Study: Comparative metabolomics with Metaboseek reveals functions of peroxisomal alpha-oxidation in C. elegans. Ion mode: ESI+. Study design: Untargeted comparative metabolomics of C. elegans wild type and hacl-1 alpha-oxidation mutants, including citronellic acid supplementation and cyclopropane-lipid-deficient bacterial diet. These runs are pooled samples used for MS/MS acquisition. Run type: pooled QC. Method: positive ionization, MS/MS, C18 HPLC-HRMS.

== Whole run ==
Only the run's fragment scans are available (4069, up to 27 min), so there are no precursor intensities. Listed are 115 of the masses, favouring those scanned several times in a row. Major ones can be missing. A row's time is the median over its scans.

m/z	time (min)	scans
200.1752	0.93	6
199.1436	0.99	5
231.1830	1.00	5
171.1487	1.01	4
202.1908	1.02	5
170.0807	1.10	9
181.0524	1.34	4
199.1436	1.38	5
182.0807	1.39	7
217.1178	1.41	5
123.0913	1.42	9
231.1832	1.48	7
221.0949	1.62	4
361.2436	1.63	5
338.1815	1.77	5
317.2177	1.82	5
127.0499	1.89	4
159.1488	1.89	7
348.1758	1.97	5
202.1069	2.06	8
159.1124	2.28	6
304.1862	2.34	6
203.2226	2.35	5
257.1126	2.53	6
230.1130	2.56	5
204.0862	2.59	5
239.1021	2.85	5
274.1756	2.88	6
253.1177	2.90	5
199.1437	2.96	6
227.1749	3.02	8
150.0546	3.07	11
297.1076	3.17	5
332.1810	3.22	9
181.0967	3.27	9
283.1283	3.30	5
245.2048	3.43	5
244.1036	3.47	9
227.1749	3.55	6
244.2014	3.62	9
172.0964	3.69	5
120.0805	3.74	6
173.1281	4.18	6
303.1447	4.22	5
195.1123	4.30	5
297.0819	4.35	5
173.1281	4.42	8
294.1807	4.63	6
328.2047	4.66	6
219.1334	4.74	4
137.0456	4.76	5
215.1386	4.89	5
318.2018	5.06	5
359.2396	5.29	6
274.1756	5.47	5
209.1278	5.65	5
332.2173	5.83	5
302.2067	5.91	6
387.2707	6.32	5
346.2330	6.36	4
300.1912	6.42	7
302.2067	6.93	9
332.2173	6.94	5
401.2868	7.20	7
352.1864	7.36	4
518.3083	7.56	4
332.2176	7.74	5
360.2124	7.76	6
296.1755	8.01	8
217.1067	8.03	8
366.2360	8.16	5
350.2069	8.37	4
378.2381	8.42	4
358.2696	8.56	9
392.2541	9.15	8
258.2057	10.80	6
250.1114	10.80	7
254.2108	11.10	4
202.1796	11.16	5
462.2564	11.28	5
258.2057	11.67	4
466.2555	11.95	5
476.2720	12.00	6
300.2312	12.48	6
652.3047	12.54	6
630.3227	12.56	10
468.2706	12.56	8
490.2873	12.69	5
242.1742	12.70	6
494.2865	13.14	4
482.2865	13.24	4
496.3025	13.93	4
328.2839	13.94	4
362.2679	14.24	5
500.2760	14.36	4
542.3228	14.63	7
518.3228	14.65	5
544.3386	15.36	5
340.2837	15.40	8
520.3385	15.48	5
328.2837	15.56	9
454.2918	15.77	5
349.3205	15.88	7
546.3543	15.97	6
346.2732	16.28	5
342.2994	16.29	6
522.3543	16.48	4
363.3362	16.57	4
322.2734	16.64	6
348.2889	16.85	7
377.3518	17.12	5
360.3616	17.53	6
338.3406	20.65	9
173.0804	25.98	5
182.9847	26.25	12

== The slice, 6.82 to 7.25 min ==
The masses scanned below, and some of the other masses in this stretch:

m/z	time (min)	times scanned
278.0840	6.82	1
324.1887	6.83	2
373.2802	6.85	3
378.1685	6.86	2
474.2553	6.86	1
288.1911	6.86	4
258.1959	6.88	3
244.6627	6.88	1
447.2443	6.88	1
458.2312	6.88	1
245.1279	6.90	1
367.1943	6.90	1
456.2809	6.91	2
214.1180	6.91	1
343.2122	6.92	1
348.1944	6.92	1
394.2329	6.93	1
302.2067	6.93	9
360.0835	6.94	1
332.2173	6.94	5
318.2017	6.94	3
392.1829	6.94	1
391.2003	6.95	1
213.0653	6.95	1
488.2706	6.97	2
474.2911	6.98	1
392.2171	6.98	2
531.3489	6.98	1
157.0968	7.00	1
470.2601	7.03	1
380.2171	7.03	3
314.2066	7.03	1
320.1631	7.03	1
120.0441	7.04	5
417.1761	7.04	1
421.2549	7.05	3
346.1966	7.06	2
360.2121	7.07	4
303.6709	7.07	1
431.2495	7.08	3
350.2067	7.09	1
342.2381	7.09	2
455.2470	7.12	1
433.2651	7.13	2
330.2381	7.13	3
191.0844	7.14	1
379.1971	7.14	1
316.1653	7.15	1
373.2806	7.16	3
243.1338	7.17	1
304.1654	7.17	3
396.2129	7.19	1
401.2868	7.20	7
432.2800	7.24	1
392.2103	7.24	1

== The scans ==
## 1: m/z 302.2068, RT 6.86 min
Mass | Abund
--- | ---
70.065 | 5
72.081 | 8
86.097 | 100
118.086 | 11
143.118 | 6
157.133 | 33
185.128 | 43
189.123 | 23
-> Tentatively Ala-Ile-Val, CCC(C)C(NC(=O)C(C)N)C(=O)NC(C(=O)O)C(C)C or a related isomer (C14H27N3O4, [M+H]+).
Peak assignments: m/z 189.123 C8H17N2O3+; m/z 185.128 C9H17N2O2+; m/z 157.133 C8H17N2O+; m/z 143.118 C7H15N2O+; m/z 118.086 C5H12NO2+; m/z 86.097 C5H12N+; m/z 72.081 C4H10N+; m/z 70.065 C4H8N+

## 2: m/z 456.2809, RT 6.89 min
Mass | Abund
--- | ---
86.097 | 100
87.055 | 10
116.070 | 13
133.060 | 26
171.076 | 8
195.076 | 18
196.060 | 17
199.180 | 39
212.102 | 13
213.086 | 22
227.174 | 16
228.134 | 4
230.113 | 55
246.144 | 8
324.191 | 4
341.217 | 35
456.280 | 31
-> Ion C21H38N5O6+, likely [M+H]+ of C21H37N5O6; structure open.
Peak assignments: m/z 456.280 C21H38N5O6+ precursor; m/z 341.217 C16H29N4O4+; m/z 324.191 C16H26N3O4+; m/z 246.144 C10H20N3O4+; m/z 230.113 C9H16N3O4+; m/z 228.134 C10H18N3O3+; m/z 227.174 C12H23N2O2+; m/z 213.086 C9H13N2O4+; m/z 212.102 C9H14N3O3+; m/z 199.180 C11H23N2O+; m/z 196.060 C9H10NO4+; m/z 195.076 C9H11N2O3+; m/z 171.076 C7H11N2O3+; m/z 133.060 C4H9N2O3+; m/z 116.070 C5H10NO2+; m/z 87.055 C3H7N2O+; m/z 86.097 C5H12N+

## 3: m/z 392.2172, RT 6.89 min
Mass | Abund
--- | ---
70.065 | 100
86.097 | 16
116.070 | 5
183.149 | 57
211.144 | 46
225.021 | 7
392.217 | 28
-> Ion C20H30N3O5+, likely [M+H]+ of C20H29N3O5; structure open.
Ranked candidates for C20H29N3O5 [M+H]+: Pro-Ile-Tyr, CCC(C)C(NC(=O)C1CCCN1)C(=O)NC(Cc1ccc(O)cc1)C(=O)O (25%); Pro-Leu-Tyr, CC(C)CC(NC(=O)C1CCCN1)C(=O)NC(Cc1ccc(O)cc1)C(=O)O (6%); something else (69%)
Peak assignments: m/z 392.217 C20H30N3O5+ precursor; m/z 211.144 C11H19N2O2+; m/z 183.149 C10H19N2O+; m/z 116.070 C5H10NO2+; m/z 86.097 C5H12N+; m/z 70.065 C4H8N+

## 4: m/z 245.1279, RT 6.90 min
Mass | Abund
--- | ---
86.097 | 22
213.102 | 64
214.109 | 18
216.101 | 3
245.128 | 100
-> Ion formula probably C14H17N2O2+.
Peak assignments: m/z 245.128 C14H17N2O2+ precursor; m/z 216.101 C13H14NO2+ (loss of CH3N); m/z 214.109 C13H14N2O+•; m/z 213.102 C13H13N2O+ (loss of CH4O); m/z 86.097 C5H12N+

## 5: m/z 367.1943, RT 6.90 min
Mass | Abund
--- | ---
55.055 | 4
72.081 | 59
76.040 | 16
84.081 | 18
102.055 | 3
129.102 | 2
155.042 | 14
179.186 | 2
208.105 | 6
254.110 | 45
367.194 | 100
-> Ion C15H28N4NaO5+, likely [M+Na]+ of C15H28N4O5; structure open. Another ion of the same compound would help confirm this.
Peak assignments: m/z 367.194 C15H28N4NaO5+ precursor; m/z 254.110 C9H17N3NaO4+; m/z 208.105 C8H15N3NaO2+; m/z 155.042 C4H8N2NaO3+; m/z 129.102 C6H13N2O+; m/z 102.055 C4H8NO2+; m/z 84.081 C5H10N+; m/z 76.040 C2H6NO2+; m/z 72.081 C4H10N+; m/z 55.055 C4H7+

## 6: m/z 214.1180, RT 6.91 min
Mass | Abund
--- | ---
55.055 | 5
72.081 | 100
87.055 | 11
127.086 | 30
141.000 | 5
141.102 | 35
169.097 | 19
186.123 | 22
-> Ion formula C9H16N3O3+; adduct and structure open.
Peak assignments: m/z 186.123 C8H16N3O2+ (loss of CO); m/z 169.097 C8H13N2O2+ (loss of CH3NO); m/z 141.102 C7H13N2O+ (loss of C2H3NO2); m/z 127.086 C6H11N2O+ (loss of C3H5NO2); m/z 87.055 C3H7N2O+; m/z 72.081 C4H10N+; m/z 55.055 C4H7+

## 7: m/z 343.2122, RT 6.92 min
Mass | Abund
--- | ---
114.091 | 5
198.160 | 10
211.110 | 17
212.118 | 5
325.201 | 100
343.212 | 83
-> Ion formula probably C19H27N4O2+.
Ranked candidates for C19H26N4O2 [M+H]+: CC(=O)NCCCCN1CCCN=C1C(O)c1c[nH]c2ccccc12 (in silico) (11%); something else (89%)
Peak assignments: m/z 343.212 C19H27N4O2+ precursor; m/z 325.201 C19H25N4O+ (loss of H2O); m/z 212.118 C13H14N3+; m/z 211.110 C13H13N3+•; m/z 198.160 C10H20N3O+; m/z 114.091 C6H12NO+

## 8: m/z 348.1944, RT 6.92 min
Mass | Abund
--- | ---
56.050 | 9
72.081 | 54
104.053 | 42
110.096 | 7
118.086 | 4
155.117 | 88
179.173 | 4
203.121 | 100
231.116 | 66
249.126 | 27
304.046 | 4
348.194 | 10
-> Ion C15H30N3O4S+, likely [M+H]+ of C15H29N3O4S; structure open. Likely class: Carboxylic acids and derivatives.
Ranked candidates for C15H29N3O4S [M+H]+: Val-Met-Val, CSCCC(NC(=O)C(N)C(C)C)C(=O)NC(C(=O)O)C(C)C (48%); Met-Val-Val, CSCCC(N)C(=O)NC(C(=O)NC(C(=O)O)C(C)C)C(C)C (4%); something else (48%)
Peak assignments: m/z 348.194 C15H30N3O4S+ precursor; m/z 249.126 C10H21N2O3S+ (loss of C5H9NO); m/z 231.116 C10H19N2O2S+; m/z 203.121 C9H19N2OS+; m/z 155.117 C8H15N2O+; m/z 118.086 C5H12NO2+; m/z 110.096 C7H12N+; m/z 104.053 C4H10NS+; m/z 72.081 C4H10N+; m/z 56.050 C3H6N+

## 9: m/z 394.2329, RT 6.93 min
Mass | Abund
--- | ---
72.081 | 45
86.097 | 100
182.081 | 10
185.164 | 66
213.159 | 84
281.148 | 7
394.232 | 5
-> Tentatively Leu-Val-Tyr, CC(C)CC(N)C(=O)NC(C(=O)NC(Cc1ccc(O)cc1)C(=O)O)C(C)C or a related isomer (C20H31N3O5, [M+H]+). Likely class: Polypeptides.
Ranked candidates for C20H31N3O5 [M+H]+: Leu-Val-Tyr, CC(C)CC(N)C(=O)NC(C(=O)NC(Cc1ccc(O)cc1)C(=O)O)C(C)C (41%); Ile-Val-Tyr, CCC(C)C(N)C(=O)NC(C(=O)NC(Cc1ccc(O)cc1)C(=O)O)C(C)C (12%); something else (47%)
Peak assignments: m/z 394.232 C20H32N3O5+ precursor; m/z 281.148 C14H21N2O4+; m/z 213.159 C11H21N2O2+; m/z 185.164 C10H21N2O+; m/z 182.081 C9H12NO3+; m/z 86.097 C5H12N+; m/z 72.081 C4H10N+

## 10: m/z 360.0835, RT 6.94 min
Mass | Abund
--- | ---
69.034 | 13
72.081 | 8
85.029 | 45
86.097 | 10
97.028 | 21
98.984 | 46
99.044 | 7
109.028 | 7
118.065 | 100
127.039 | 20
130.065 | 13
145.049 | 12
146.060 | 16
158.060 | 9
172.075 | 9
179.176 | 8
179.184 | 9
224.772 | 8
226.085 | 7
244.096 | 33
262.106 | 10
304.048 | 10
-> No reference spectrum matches. Tentative formulas, best first: C14H19NO8P+, score 0.69; C15H19ClNO7+, score 0.13. Assuming C14H19NO8P+: assigned product ions: 262.106 C14H16NO4+, 172.075 C11H10NO+, 158.060 C10H8NO+, 146.060 C9H8NO+, 145.049 C6H9O4+, 130.065 C9H8N+, 127.039 C6H7O3+, 118.065 C8H8N+, 109.028 C6H5O2+, 99.044 C5H7O2+, 98.984 H4O4P+, 97.028 C5H5O2+, 86.097 C5H12N+, 85.029 C4H5O2+, 72.081 C4H10N+, 69.034 C4H5O+.

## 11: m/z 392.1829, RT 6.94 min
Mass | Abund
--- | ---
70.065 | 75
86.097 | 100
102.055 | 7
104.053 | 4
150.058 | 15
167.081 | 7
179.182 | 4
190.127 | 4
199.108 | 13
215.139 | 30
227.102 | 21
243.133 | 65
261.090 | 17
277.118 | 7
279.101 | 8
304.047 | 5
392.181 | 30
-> Ion C16H30N3O6S+, likely [M+H]+ of C16H29N3O6S; structure open.
Ranked candidates for C16H29N3O6S [M+H]+: Ile-Glu-Met, CCC(C)C(N)C(=O)NC(CCC(=O)O)C(=O)NC(CCSC)C(=O)O (47%); something else (53%)
Peak assignments: m/z 392.181 C16H30N3O6S+ precursor; m/z 279.101 C10H19N2O5S+; m/z 277.118 C14H17N2O4+; m/z 261.090 C10H17N2O4S+; m/z 243.133 C11H19N2O4+; m/z 227.102 C10H15N2O4+; m/z 215.139 C10H19N2O3+; m/z 199.108 C9H15N2O3+; m/z 190.127 C9H20NOS+; m/z 167.081 C8H11N2O2+; m/z 150.058 C5H12NO2S+; m/z 104.053 C4H10NS+; m/z 102.055 C4H8NO2+; m/z 86.097 C5H12N+; m/z 70.065 C4H8N+

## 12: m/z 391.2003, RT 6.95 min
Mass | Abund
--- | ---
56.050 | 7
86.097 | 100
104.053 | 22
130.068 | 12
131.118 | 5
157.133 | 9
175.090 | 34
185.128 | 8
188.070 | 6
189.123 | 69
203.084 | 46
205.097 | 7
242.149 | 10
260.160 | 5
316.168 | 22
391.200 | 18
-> Ion C16H31N4O5S+, likely [M+H]+ of C16H30N4O5S; structure open. Likely class: Polypeptides.
Ranked candidates for C16H30N4O5S [M+H]+: CSCCC(N)C(=O)NC(C)C(=O)NC(CC(C)C)C(=O)NCC(=O)O (in silico) (11%); something else (89%)
Peak assignments: m/z 391.200 C16H31N4O5S+ precursor; m/z 316.168 C14H26N3O3S+ (loss of C2H5NO2); m/z 260.160 C11H22N3O4+; m/z 242.149 C11H20N3O3+; m/z 205.097 C11H13N2O2+; m/z 189.123 C8H17N2O3+; m/z 188.070 C11H10NO2+; m/z 185.128 C9H17N2O2+; m/z 175.090 C7H15N2OS+; m/z 157.133 C8H17N2O+; m/z 131.118 C6H15N2O+; m/z 130.068 C6H12NS+; m/z 104.053 C4H10NS+; m/z 86.097 C5H12N+; m/z 56.050 C3H6N+

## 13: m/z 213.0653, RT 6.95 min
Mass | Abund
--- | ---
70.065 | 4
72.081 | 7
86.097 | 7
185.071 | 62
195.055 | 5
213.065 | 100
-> Ion C12H9N2O2+, likely [M+H]+ of C12H8N2O2; structure open.
Peak assignments: m/z 213.065 C12H9N2O2+ precursor; m/z 195.055 C12H7N2O+ (loss of H2O); m/z 185.071 C11H9N2O+ (loss of CO)

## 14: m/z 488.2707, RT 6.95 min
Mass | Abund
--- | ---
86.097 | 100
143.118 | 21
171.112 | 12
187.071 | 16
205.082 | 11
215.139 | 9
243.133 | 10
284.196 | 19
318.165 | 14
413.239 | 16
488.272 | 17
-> Ion formula C21H38N5O8+; adduct and structure open. Another ion of the same compound would help confirm this.
Peak assignments: m/z 488.272 C21H38N5O8+ precursor; m/z 413.239 C19H33N4O6+ (loss of C2H5NO2); m/z 318.165 C13H24N3O6+; m/z 284.196 C14H26N3O3+; m/z 243.133 C11H19N2O4+; m/z 215.139 C10H19N2O3+; m/z 205.082 C7H13N2O5+; m/z 187.071 C7H11N2O4+; m/z 171.112 C8H15N2O2+; m/z 143.118 C7H15N2O+; m/z 86.097 C5H12N+

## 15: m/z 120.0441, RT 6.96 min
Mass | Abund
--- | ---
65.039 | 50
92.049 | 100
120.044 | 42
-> C7H7NO2, seen as [M+H-H2O]+; assigned to 2-Aminobenzoic acid, Nc1ccccc1C(=O)O.
Ranked candidates for C7H7NO2 [M+H-H2O]+: 2-Aminobenzoic acid, Nc1ccccc1C(=O)O (95%); something else (5%)
Peak assignments: m/z 120.044 C7H6NO+ precursor; m/z 92.049 C6H6N+ (loss of CO); m/z 65.039 C5H5+ (loss of C2HNO)

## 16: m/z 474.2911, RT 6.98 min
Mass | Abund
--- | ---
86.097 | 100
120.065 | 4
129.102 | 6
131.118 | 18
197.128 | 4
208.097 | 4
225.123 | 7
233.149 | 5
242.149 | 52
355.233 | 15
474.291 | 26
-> Ion C21H40N5O7+, likely [M+H]+ of C21H39N5O7; structure open.
Peak assignments: m/z 474.291 C21H40N5O7+ precursor; m/z 355.233 C17H31N4O4+; m/z 242.149 C11H20N3O3+; m/z 233.149 C10H21N2O4+; m/z 225.123 C11H17N2O3+; m/z 208.097 C11H14NO3+; m/z 197.128 C10H17N2O2+; m/z 131.118 C6H15N2O+; m/z 129.102 C6H13N2O+; m/z 120.065 C4H10NO3+; m/z 86.097 C5H12N+

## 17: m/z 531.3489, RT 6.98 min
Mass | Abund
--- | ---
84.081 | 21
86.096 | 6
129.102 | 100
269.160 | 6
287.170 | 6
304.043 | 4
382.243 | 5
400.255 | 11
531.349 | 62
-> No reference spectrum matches. Tentative formulas, best first: C24H47N6O7+, score 0.12. By mass alone: 129.102 C6H13N2O+, 86.096 C5H12N+, 84.081 C5H10N+. Possible markers: 84.081 (lysine or pipecolate immonium).

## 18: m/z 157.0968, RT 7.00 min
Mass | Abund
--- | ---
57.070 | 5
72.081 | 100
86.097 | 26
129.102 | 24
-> Ion formula C7H13N2O2+; adduct and structure open.
Peak assignments: m/z 129.102 C6H13N2O+ (loss of CO); m/z 86.097 C5H12N+ (loss of C2HNO2); m/z 72.081 C4H10N+ (loss of C3H3NO2); m/z 57.070 C4H9+

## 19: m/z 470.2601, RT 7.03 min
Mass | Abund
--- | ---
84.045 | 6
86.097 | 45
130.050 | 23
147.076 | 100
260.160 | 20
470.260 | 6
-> Ion C21H36N5O7+, likely [M+H]+ of C21H35N5O7; structure open.
Peak assignments: m/z 470.260 C21H36N5O7+ precursor; m/z 260.160 C11H22N3O4+; m/z 147.076 C5H11N2O3+; m/z 130.050 C5H8NO3+; m/z 86.097 C5H12N+; m/z 84.045 C4H6NO+

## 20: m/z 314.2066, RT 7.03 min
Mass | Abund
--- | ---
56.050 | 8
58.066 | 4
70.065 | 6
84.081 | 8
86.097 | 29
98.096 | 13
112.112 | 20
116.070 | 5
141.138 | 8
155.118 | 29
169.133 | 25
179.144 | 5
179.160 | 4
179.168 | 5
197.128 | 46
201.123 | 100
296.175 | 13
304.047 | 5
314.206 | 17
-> Ion C15H28N3O4+, likely [M+H]+ of C15H27N3O4; structure open. Likely class: Carboxylic acids and derivatives.
Peak assignments: m/z 314.206 C15H28N3O4+ precursor; m/z 201.123 C9H17N2O3+; m/z 197.128 C10H17N2O2+; m/z 169.133 C9H17N2O+; m/z 155.118 C8H15N2O+; m/z 141.138 C8H17N2+; m/z 116.070 C5H10NO2+; m/z 112.112 C7H14N+; m/z 98.096 C6H12N+; m/z 86.097 C5H12N+; m/z 84.081 C5H10N+; m/z 70.065 C4H8N+; m/z 58.066 C3H8N+; m/z 56.050 C3H6N+

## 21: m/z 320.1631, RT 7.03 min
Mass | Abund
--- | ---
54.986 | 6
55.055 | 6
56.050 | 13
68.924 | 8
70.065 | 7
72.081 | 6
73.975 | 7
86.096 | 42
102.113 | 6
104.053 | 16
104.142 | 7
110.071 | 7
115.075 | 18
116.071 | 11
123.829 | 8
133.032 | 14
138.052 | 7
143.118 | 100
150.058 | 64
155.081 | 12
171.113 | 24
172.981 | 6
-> Ion C13H26N3O4S+, likely [M+H]+ of C13H25N3O4S; structure open.
Ranked candidates for C13H25N3O4S [M+H]+: Gly-Leu-Met, CSCCC(NC(=O)C(CC(C)C)NC(=O)CN)C(=O)O (20%); Gly-Ile-Met, CCC(C)C(NC(=O)CN)C(=O)NC(CCSC)C(=O)O (4%); something else (76%)
Peak assignments: m/z 171.113 C8H15N2O2+; m/z 155.081 C7H11N2O2+; m/z 150.058 C5H12NO2S+; m/z 143.118 C7H15N2O+; m/z 133.032 C5H9O2S+; m/z 116.071 C5H10NO2+; m/z 115.075 C6H11O2+; m/z 110.071 C5H8N3+; m/z 104.053 C4H10NS+; m/z 86.096 C5H12N+; m/z 72.081 C4H10N+; m/z 70.065 C4H8N+; m/z 56.050 C3H6N+; m/z 55.055 C4H7+

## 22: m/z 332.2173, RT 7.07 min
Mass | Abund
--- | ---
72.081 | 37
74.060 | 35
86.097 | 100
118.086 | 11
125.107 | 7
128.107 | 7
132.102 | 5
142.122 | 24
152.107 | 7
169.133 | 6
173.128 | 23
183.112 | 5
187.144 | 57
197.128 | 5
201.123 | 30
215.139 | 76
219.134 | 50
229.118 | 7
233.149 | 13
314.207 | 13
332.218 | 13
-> Tentatively Ile-Thr-Val, CCC(C)C(N)C(=O)NC(C(=O)NC(C(=O)O)C(C)C)C(C)O or a related isomer (C15H29N3O5, [M+H]+).
Ranked candidates for C15H29N3O5 [M+H]+: Ile-Thr-Val, CCC(C)C(N)C(=O)NC(C(=O)NC(C(=O)O)C(C)C)C(C)O (41%); Leu-Thr-Val, CC(C)CC(N)C(=O)NC(C(=O)NC(C(=O)O)C(C)C)C(C)O (7%); something else (52%)
Peak assignments: m/z 332.218 C15H30N3O5+ precursor; m/z 314.207 C15H28N3O4+ (loss of H2O); m/z 233.149 C10H21N2O4+ (loss of C5H9NO); m/z 229.118 C10H17N2O4+; m/z 219.134 C9H19N2O4+; m/z 215.139 C10H19N2O3+; m/z 201.123 C9H17N2O3+; m/z 197.128 C10H17N2O2+; m/z 187.144 C9H19N2O2+; m/z 183.112 C9H15N2O2+; m/z 173.128 C8H17N2O2+; m/z 169.133 C9H17N2O+; m/z 152.107 C9H14NO+; m/z 142.122 C8H16NO+; m/z 132.102 C6H14NO2+; m/z 128.107 C7H14NO+; m/z 125.107 C7H13N2+; m/z 118.086 C5H12NO2+; m/z 86.097 C5H12N+; m/z 74.060 C3H8NO+; m/z 72.081 C4H10N+

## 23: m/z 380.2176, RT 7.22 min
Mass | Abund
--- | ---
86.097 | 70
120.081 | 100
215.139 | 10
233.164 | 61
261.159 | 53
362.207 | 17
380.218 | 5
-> Ion C19H30N3O5+, likely [M+H]+ of C19H29N3O5; structure open.
Ranked candidates for C19H29N3O5 [M+H]+: Ile-Phe-Thr, CCC(C)C(N)C(=O)NC(Cc1ccccc1)C(=O)NC(C(=O)O)C(C)O (22%); Leu-Phe-Thr, CC(C)CC(N)C(=O)NC(Cc1ccccc1)C(=O)NC(C(=O)O)C(C)O (19%); something else (59%)
Peak assignments: m/z 380.218 C19H30N3O5+ precursor; m/z 362.207 C19H28N3O4+ (loss of H2O); m/z 261.159 C15H21N2O2+; m/z 233.164 C14H21N2O+; m/z 215.139 C10H19N2O3+; m/z 120.081 C8H10N+; m/z 86.097 C5H12N+

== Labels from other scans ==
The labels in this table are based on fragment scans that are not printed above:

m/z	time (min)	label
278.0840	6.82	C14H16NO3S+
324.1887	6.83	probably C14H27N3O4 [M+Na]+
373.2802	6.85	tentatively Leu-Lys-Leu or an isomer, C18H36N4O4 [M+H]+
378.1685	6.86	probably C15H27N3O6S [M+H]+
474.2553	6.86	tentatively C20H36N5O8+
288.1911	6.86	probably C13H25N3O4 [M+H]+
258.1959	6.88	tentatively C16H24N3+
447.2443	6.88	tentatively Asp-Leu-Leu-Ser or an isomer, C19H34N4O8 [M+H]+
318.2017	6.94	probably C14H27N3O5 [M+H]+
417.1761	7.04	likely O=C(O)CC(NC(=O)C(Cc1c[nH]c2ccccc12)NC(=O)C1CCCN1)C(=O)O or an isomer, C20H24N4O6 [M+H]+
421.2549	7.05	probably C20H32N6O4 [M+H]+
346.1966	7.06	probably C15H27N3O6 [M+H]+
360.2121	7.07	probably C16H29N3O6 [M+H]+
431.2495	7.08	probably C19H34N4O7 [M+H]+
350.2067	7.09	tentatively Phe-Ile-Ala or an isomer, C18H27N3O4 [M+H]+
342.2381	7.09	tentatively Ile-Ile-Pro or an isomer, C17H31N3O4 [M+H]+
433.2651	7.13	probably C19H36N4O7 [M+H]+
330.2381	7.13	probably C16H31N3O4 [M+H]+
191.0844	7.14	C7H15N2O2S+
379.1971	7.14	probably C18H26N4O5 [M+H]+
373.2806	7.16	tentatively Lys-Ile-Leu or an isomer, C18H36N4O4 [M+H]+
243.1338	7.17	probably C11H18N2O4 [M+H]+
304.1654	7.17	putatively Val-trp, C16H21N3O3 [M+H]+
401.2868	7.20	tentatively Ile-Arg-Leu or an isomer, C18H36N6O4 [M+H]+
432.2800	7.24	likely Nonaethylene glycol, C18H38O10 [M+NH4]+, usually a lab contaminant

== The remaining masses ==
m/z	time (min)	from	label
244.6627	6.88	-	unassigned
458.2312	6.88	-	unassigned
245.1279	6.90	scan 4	tentatively C14H17N2O2+
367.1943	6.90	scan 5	probably C15H28N4O5 [M+Na]+
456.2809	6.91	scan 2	probably C21H37N5O6 [M+H]+
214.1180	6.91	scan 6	C9H16N3O3+
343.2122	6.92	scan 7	tentatively C19H27N4O2+
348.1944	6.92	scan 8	probably C15H29N3O4S [M+H]+
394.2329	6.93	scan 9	tentatively Leu-Val-Tyr or an isomer, C20H31N3O5 [M+H]+
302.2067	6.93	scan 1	tentatively Ala-Ile-Val or an isomer, C14H27N3O4 [M+H]+
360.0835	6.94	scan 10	unassigned
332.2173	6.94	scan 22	tentatively Ile-Thr-Val or an isomer, C15H29N3O5 [M+H]+
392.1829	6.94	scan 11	probably C16H29N3O6S [M+H]+
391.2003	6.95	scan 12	probably C16H30N4O5S [M+H]+
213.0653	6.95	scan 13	probably C12H8N2O2 [M+H]+
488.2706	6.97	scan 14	probably C21H38N5O8+
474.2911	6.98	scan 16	probably C21H39N5O7 [M+H]+
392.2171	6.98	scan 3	probably C20H29N3O5 [M+H]+
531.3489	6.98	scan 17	unassigned
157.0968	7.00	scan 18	C7H13N2O2+
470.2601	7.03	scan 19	probably C21H35N5O7 [M+H]+
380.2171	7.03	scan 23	probably C19H29N3O5 [M+H]+
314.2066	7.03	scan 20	probably C15H27N3O4 [M+H]+
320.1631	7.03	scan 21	probably C13H25N3O4S [M+H]+
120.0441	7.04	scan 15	2-Aminobenzoic acid, C7H7NO2 [M+H-H2O]+
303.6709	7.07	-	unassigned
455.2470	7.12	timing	probably [M+Na]+ of the molecule that gives 433.2651 (C19H36N4O7)
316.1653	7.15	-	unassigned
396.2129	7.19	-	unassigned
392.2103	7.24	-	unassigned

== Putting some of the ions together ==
- At 7.13 min, 2 masses probably come from one molecule, C19H36N4O7: 433.2651 [M+H]+ and 455.2470 [M+Na]+.